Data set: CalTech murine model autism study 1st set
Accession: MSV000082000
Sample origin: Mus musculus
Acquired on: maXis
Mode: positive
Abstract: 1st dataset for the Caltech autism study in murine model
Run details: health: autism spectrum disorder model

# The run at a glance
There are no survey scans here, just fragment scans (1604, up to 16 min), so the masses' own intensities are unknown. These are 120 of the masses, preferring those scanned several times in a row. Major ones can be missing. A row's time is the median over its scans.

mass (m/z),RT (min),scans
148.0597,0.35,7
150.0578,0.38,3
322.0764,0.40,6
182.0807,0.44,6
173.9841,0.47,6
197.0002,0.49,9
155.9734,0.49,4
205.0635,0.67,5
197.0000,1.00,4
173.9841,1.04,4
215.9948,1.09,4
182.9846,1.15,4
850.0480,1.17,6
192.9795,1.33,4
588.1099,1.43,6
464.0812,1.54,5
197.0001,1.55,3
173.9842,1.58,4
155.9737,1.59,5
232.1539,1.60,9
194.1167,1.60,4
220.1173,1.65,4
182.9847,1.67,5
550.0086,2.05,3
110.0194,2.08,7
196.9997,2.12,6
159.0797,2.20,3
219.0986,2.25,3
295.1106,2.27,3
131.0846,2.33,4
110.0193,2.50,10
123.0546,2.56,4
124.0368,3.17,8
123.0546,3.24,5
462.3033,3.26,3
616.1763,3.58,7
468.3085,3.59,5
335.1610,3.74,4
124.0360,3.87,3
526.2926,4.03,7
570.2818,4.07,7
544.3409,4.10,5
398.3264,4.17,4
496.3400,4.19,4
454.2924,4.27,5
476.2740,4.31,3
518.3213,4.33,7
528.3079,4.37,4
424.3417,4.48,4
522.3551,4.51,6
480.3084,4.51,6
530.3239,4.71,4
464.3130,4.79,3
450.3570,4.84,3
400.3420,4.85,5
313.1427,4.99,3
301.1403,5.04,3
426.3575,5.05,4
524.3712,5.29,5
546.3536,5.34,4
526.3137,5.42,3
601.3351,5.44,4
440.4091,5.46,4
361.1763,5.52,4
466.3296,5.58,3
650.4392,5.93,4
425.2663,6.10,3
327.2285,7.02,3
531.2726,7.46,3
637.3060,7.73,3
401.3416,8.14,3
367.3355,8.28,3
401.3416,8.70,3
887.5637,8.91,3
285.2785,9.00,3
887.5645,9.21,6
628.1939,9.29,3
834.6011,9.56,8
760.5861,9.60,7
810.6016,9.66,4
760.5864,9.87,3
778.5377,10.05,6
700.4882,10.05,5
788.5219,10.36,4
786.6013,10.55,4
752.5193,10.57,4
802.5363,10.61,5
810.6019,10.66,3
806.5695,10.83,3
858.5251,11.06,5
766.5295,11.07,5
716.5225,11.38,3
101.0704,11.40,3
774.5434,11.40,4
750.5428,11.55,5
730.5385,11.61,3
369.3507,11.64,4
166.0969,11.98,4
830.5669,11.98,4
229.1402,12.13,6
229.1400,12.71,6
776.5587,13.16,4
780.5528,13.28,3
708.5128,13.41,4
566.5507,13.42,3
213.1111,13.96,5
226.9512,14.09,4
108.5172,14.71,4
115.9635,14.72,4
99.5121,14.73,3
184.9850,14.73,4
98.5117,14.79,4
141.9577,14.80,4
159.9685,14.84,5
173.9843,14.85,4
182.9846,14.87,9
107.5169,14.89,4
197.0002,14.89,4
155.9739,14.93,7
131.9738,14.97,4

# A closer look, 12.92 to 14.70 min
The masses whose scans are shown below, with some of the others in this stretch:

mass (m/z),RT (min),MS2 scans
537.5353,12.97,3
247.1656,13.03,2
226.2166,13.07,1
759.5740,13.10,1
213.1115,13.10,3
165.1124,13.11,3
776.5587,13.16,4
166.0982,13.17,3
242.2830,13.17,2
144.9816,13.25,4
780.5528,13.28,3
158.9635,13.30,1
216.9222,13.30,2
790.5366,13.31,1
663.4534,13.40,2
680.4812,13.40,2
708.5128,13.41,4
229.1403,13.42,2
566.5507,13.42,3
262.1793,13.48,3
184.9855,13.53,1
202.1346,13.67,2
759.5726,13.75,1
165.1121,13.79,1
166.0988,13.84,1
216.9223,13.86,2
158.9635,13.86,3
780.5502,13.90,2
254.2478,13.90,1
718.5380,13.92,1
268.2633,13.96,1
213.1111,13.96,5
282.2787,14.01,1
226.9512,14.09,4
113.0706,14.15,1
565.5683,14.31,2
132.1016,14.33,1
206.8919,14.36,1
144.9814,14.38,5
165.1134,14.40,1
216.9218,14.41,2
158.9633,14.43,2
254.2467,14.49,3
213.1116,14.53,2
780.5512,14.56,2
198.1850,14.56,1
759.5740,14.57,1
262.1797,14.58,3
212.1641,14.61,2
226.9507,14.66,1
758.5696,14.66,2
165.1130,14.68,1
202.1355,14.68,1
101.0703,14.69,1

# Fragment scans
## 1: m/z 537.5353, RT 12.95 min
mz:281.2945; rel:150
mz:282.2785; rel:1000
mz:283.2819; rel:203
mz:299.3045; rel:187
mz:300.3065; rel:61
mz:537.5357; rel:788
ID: Tentatively N-[2-(hexadecanoylamino)ethyl]hexadecanamide, CCCCCCCCCCCCCCCC(=O)NCCNC(=O)CCCCCCCCCCCCCCC or a related isomer (C34H68N2O2, [M+H]+). Likely class: Fatty Acyls.
Peak assignments: 537.5357 C34H69N2O2+ (precursor); 299.3045 C18H39N2O+; 282.2785 C18H36NO+; 281.2945 C18H37N2+

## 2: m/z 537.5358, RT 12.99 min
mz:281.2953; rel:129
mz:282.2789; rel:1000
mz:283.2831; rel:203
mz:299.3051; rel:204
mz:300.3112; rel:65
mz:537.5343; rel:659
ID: Tentatively N-[2-(hexadecanoylamino)ethyl]hexadecanamide, CCCCCCCCCCCCCCCC(=O)NCCNC(=O)CCCCCCCCCCCCCCC or a related isomer (C34H68N2O2, [M+H]+). Likely class: Fatty Acyls.
Peak assignments: 537.5343 C34H69N2O2+ (precursor); 299.3051 C18H39N2O+; 282.2789 C18H36NO+

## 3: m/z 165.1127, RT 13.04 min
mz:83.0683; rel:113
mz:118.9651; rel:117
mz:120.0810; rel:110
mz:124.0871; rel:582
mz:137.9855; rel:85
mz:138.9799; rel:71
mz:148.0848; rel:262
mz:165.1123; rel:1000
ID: Ion formula C8H13N4+; adduct and structure open. This scan alone may not settle the call.

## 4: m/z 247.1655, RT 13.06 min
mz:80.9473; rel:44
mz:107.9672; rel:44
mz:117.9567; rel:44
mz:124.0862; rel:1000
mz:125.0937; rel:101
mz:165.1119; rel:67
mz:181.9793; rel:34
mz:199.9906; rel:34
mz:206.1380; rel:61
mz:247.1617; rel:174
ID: Best ion formula, uncertain: C12H19N6+. This scan alone may not settle the call.
Peak assignments: 165.1119 C8H13N4+ loss of C4H6N2; 124.0862 C6H10N3+

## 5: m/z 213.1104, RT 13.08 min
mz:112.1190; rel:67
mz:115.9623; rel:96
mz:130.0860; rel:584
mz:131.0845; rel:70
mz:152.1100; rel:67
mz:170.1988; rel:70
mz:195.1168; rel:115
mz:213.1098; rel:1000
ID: Unknown.

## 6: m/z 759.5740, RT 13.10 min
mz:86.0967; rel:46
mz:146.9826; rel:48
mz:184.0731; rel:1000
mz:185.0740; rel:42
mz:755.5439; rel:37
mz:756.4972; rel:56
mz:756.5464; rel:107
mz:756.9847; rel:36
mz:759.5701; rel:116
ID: Likely the lipid PC 34:2 (C42H80NO8P, [M+H]+). The selected precursor is its M+1 isotope peak.

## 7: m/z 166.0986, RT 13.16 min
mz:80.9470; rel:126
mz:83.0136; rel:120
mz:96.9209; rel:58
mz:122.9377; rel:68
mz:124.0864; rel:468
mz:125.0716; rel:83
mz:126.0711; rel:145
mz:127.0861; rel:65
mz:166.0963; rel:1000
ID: By mass alone: 124.0864 C6H10N3+.

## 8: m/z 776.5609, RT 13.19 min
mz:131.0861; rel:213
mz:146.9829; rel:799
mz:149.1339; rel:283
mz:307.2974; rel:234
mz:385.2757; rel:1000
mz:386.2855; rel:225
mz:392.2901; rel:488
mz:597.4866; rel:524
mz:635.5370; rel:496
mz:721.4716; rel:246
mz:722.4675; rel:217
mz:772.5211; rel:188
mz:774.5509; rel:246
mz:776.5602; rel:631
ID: Ion formula C45H79NO7P+; adduct and structure open. Likely class: Glycerophospholipids. This scan alone may not settle the call.
Peak assignments: 776.5602 C45H79NO7P+ (precursor); 635.5370 C43H71O3+; 597.4866 C39H65O4+; 392.2901 C20H43NO4P+; 385.2757 C28H35N+•; 307.2974 C21H39O+; 146.9829 C4H4O4P+

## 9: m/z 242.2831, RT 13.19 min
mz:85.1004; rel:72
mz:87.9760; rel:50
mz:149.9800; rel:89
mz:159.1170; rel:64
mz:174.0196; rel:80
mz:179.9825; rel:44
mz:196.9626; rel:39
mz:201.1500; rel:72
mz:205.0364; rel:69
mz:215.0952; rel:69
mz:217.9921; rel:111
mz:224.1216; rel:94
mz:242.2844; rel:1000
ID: Best ion formula, uncertain: C16H36N+. This scan alone may not settle the call.

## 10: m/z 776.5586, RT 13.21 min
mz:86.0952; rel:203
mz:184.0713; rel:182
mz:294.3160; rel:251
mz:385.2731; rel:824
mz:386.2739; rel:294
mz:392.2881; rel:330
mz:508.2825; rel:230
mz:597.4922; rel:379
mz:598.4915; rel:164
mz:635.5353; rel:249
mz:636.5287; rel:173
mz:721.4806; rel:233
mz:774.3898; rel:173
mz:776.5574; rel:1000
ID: Ion formula C45H79NO7P+; adduct and structure open.

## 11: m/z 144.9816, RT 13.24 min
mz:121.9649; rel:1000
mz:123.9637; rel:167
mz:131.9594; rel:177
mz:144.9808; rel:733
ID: Reads as inorganic or metal-containing ion.

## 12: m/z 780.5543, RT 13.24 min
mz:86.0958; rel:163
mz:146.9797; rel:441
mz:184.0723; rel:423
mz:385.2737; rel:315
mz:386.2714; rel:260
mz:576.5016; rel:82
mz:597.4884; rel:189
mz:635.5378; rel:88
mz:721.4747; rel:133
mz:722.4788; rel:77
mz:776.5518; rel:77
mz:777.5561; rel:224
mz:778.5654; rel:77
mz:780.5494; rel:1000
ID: Best ion formula, uncertain: C44H79NO8P+. Likely class: Glycerophospholipids.
Peak assignments: 780.5494 C44H79NO8P+ (precursor); 721.4747 C41H70O8P+ loss of C3H9N; 385.2737 C25H37O3+; 184.0723 C5H15NO4P+; 86.0958 C5H12N+

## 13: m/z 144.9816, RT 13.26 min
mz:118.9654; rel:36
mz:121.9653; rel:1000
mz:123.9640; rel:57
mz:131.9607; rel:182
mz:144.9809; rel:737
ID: Reads as inorganic or metal-containing ion.

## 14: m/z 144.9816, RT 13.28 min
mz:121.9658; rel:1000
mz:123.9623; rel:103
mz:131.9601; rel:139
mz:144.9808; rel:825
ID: Reads as inorganic or metal-containing ion.

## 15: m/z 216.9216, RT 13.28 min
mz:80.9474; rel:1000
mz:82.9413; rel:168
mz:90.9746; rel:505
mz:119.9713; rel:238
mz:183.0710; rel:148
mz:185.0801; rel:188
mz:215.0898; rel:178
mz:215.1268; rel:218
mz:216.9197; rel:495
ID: Likely salt cluster ion: C2H2O4ClNa4+.

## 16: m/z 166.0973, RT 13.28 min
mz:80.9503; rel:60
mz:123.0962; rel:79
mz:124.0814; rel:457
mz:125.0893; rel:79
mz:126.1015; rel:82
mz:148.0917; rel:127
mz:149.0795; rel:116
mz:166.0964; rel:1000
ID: Ion formula C8H12N3O+; adduct and structure open. This scan alone may not settle the call.

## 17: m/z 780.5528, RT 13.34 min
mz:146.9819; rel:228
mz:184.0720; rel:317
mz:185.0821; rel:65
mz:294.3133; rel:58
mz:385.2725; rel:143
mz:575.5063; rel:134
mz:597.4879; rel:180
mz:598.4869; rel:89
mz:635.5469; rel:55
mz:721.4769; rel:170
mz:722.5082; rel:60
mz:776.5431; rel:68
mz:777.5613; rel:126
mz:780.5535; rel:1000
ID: Likely the lipid PC 36:5 (C44H78NO8P, [M+H]+).
Peak assignments: 780.5535 C44H79NO8P+ (precursor); 722.5082 C41H73NO7P+ loss of C3H6O; 721.4769 C41H70O8P+ loss of C3H9N; 635.5469 C39H73NO5+•; 575.5063 C40H65NO+•; 385.2725 C25H37O3+; 294.3133 C20H40N+; 185.0821 C12H11NO+•; 184.0720 C5H15NO4P+

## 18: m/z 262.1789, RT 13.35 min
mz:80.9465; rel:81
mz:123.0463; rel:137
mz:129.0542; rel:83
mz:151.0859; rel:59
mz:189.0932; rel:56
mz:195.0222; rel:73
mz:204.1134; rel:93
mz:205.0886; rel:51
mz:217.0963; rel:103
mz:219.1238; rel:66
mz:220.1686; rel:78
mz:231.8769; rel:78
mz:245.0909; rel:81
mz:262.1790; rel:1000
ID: Best ion formula, uncertain: C16H24NO2+. This scan alone may not settle the call.

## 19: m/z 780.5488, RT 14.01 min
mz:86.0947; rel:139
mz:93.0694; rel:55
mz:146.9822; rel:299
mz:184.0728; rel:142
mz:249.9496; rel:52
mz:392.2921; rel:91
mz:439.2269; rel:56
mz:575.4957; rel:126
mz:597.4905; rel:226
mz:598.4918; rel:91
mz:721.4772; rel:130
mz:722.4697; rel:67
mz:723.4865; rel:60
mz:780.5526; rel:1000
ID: Ion formula C42H80NNaO8P+; adduct and structure open.

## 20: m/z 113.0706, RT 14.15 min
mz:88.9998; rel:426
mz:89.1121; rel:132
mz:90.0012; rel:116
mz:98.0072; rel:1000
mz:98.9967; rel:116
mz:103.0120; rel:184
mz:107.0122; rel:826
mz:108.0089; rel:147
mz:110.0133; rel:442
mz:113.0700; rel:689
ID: Best ion formula, uncertain: C5H9N2O+. The call may need more than this one scan. Some main peaks are unassigned, so the spectrum may be mixed.

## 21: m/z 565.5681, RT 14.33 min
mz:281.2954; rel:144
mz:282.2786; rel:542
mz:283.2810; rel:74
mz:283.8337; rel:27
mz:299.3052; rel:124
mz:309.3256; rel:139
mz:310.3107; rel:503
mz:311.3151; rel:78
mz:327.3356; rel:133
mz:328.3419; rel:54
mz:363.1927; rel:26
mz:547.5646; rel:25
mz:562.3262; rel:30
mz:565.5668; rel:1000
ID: Tentatively N-[2-(hexadecanoylamino)ethyl]octadecanamide, CCCCCCCCCCCCCCCCCC(=O)NCCNC(=O)CCCCCCCCCCCCCCC or a related isomer (C36H72N2O2, [M+H]+).
Possible structures for C36H72N2O2 [M+H]+ (probability): 42% N-[2-(hexadecanoylamino)ethyl]octadecanamide, CCCCCCCCCCCCCCCCCC(=O)NCCNC(=O)CCCCCCCCCCCCCCC; 58% none of these
Peak assignments: 565.5668 C36H73N2O2+ (precursor); 327.3356 C20H43N2O+; 309.3256 C20H41N2+; 299.3052 C18H39N2O+; 282.2786 C18H36NO+

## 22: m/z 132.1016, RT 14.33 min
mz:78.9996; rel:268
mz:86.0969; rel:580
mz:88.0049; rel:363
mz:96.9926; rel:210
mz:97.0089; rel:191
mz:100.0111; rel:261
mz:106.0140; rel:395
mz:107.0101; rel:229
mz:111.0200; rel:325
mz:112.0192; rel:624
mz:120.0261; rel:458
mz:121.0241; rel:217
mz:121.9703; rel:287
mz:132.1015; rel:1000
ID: Ion C6H14NO2+, likely [M+H]+ of C6H13NO2; structure open. Some main peaks are unassigned, so the spectrum may be mixed.

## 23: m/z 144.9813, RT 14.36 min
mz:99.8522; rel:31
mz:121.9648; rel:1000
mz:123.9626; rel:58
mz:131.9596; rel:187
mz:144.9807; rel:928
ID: Reads as inorganic or metal-containing ion.

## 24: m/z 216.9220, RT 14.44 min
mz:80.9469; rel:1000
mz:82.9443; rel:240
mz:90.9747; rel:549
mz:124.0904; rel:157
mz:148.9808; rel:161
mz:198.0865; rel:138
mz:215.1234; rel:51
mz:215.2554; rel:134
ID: Likely salt cluster ion: C2O2ClF3Na3+.

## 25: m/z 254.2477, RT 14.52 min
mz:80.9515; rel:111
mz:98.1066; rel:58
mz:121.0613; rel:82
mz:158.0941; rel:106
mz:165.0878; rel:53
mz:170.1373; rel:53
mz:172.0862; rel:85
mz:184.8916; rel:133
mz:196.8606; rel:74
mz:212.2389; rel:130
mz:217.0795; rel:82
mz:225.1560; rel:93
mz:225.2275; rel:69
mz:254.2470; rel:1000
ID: Best ion formula, uncertain: C16H32NO+. This scan alone may not settle the call.

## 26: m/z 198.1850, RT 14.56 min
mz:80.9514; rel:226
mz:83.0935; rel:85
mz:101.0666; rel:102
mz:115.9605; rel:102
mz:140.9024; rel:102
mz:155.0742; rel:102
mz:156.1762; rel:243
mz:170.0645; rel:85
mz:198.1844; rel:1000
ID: Best ion formula, uncertain: C12H24NO+. This scan alone may not settle the call.

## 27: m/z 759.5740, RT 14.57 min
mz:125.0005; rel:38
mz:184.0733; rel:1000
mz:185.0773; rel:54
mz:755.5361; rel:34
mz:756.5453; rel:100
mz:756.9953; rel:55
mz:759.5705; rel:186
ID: A weak lead: PC 34:2, C42H80NO8P, [M+H]+. The selected precursor is its M+1 isotope peak.

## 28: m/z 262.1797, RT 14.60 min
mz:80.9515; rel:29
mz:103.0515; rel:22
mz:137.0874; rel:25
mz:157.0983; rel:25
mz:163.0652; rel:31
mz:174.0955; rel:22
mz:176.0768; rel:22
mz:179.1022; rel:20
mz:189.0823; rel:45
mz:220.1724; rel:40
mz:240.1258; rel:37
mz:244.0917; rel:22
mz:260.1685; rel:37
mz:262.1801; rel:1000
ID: Best ion formula, uncertain: C16H24NO2+.

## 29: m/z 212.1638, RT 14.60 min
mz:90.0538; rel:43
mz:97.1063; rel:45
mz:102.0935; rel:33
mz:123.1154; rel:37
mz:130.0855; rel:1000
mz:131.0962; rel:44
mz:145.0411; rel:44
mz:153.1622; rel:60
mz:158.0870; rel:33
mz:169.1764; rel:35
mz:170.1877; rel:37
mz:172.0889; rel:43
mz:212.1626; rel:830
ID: Ion formula C12H22NO2+; adduct and structure open. This scan alone may not settle the call.
Possible structures for C12H21NO2 [M+H]+ (probability): 22% 1-cyclohexylpiperidine-2-carboxylic acid, O=C(O)C1CCCCN1C1CCCCC1; 18% 1-(cyclohexylamino)cyclopentane-1-carboxylic acid, O=C(O)C1(NC2CCCCC2)CCCC1; 4% cyclohexyl piperidine-2-carboxylate, O=C(OC1CCCCC1)C1CCCCN1; 56% none of these
Peak assignments: 212.1626 C12H22NO2+ (precursor); 130.0855 C6H12NO2+ loss of C6H10; 90.0538 C3H8NO2+

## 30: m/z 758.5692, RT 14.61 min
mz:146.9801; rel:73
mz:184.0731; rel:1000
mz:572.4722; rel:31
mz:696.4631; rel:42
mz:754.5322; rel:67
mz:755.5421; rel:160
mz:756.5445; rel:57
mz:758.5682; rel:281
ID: Ion C42H81NO8P+, likely [M+H]+ of C42H80NO8P; structure open. Likely class: Glycerophospholipids. This scan alone may not settle the call.
Peak assignments: 758.5682 C42H81NO8P+ (precursor); 184.0731 C5H15NO4P+

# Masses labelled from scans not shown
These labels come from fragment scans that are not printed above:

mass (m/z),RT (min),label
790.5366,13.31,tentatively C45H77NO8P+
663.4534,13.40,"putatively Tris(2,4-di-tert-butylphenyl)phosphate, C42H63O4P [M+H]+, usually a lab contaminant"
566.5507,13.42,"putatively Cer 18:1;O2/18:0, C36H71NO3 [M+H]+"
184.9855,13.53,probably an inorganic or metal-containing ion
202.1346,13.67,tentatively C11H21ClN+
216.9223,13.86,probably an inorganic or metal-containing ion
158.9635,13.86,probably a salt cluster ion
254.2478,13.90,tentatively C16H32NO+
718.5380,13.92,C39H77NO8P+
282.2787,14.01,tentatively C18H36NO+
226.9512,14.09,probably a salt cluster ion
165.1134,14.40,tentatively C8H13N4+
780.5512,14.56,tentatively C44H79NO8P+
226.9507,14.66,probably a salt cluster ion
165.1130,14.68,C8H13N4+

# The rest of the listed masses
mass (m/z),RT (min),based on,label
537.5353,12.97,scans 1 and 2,"tentatively N-[2-(hexadecanoylamino)ethyl]hexadecanamide or an isomer, C34H68N2O2 [M+H]+, usually a lab contaminant"
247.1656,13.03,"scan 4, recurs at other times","tentatively C12H19N6+ (perhaps background, or a peak's tail)"
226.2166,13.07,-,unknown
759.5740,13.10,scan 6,perhaps an isotope peak of C42H81NO8P+
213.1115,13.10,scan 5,unknown
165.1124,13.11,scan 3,probably C8H13N4+
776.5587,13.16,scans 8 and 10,probably C45H79NO7P+
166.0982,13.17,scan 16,probably C8H12N3O+
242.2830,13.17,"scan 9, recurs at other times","tentatively C16H36N+ (perhaps background, or a peak's tail)"
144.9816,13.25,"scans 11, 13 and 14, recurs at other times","probably an inorganic or metal-containing ion (perhaps background, or a peak's tail)"
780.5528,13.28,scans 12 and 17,"likely PC 36:5, C44H78NO8P [M+H]+"
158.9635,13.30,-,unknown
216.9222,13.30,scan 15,probably a salt cluster ion
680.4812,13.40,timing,"probably [M+NH4]+ of the molecule that gives 663.4534 (putatively Tris(2,4-di-tert-butylphenyl)phosphate), usually a lab contaminant"
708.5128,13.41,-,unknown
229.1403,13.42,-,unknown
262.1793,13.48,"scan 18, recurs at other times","tentatively C16H24NO2+ (perhaps background, or a peak's tail)"
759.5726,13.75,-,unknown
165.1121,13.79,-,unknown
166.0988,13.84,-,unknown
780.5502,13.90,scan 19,probably C42H80NNaO8P+
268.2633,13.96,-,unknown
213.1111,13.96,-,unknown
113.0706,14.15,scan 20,tentatively C5H9N2O+ (the spectrum may be mixed)
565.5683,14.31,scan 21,"tentatively N-[2-(hexadecanoylamino)ethyl]octadecanamide or an isomer, C36H72N2O2 [M+H]+, usually a lab contaminant"
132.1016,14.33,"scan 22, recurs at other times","probably C6H13NO2 [M+H]+ (the spectrum may be mixed) (perhaps background, or a peak's tail)"
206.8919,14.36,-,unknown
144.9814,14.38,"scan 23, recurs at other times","probably an inorganic or metal-containing ion (perhaps background, or a peak's tail)"
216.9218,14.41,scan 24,probably a salt cluster ion
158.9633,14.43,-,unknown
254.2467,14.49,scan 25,tentatively C16H32NO+
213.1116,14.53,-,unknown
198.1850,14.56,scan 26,tentatively C12H24NO+
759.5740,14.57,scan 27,perhaps an isotope peak of C42H81NO8P+
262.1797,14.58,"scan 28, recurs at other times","tentatively C16H24NO2+ (perhaps background, or a peak's tail)"
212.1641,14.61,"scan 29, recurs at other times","probably C12H22NO2+ (perhaps background, or a peak's tail)"
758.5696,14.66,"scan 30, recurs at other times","probably C42H80NO8P [M+H]+ (perhaps background, or a peak's tail)"
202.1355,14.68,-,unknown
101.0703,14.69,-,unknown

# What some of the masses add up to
- At 13.40 min, 2 masses probably come from one molecule, putatively Tris(2,4-di-tert-butylphenyl)phosphate (C42H63O4P), usually a lab contaminant: 663.4534 [M+H]+ and 680.4812 [M+NH4]+.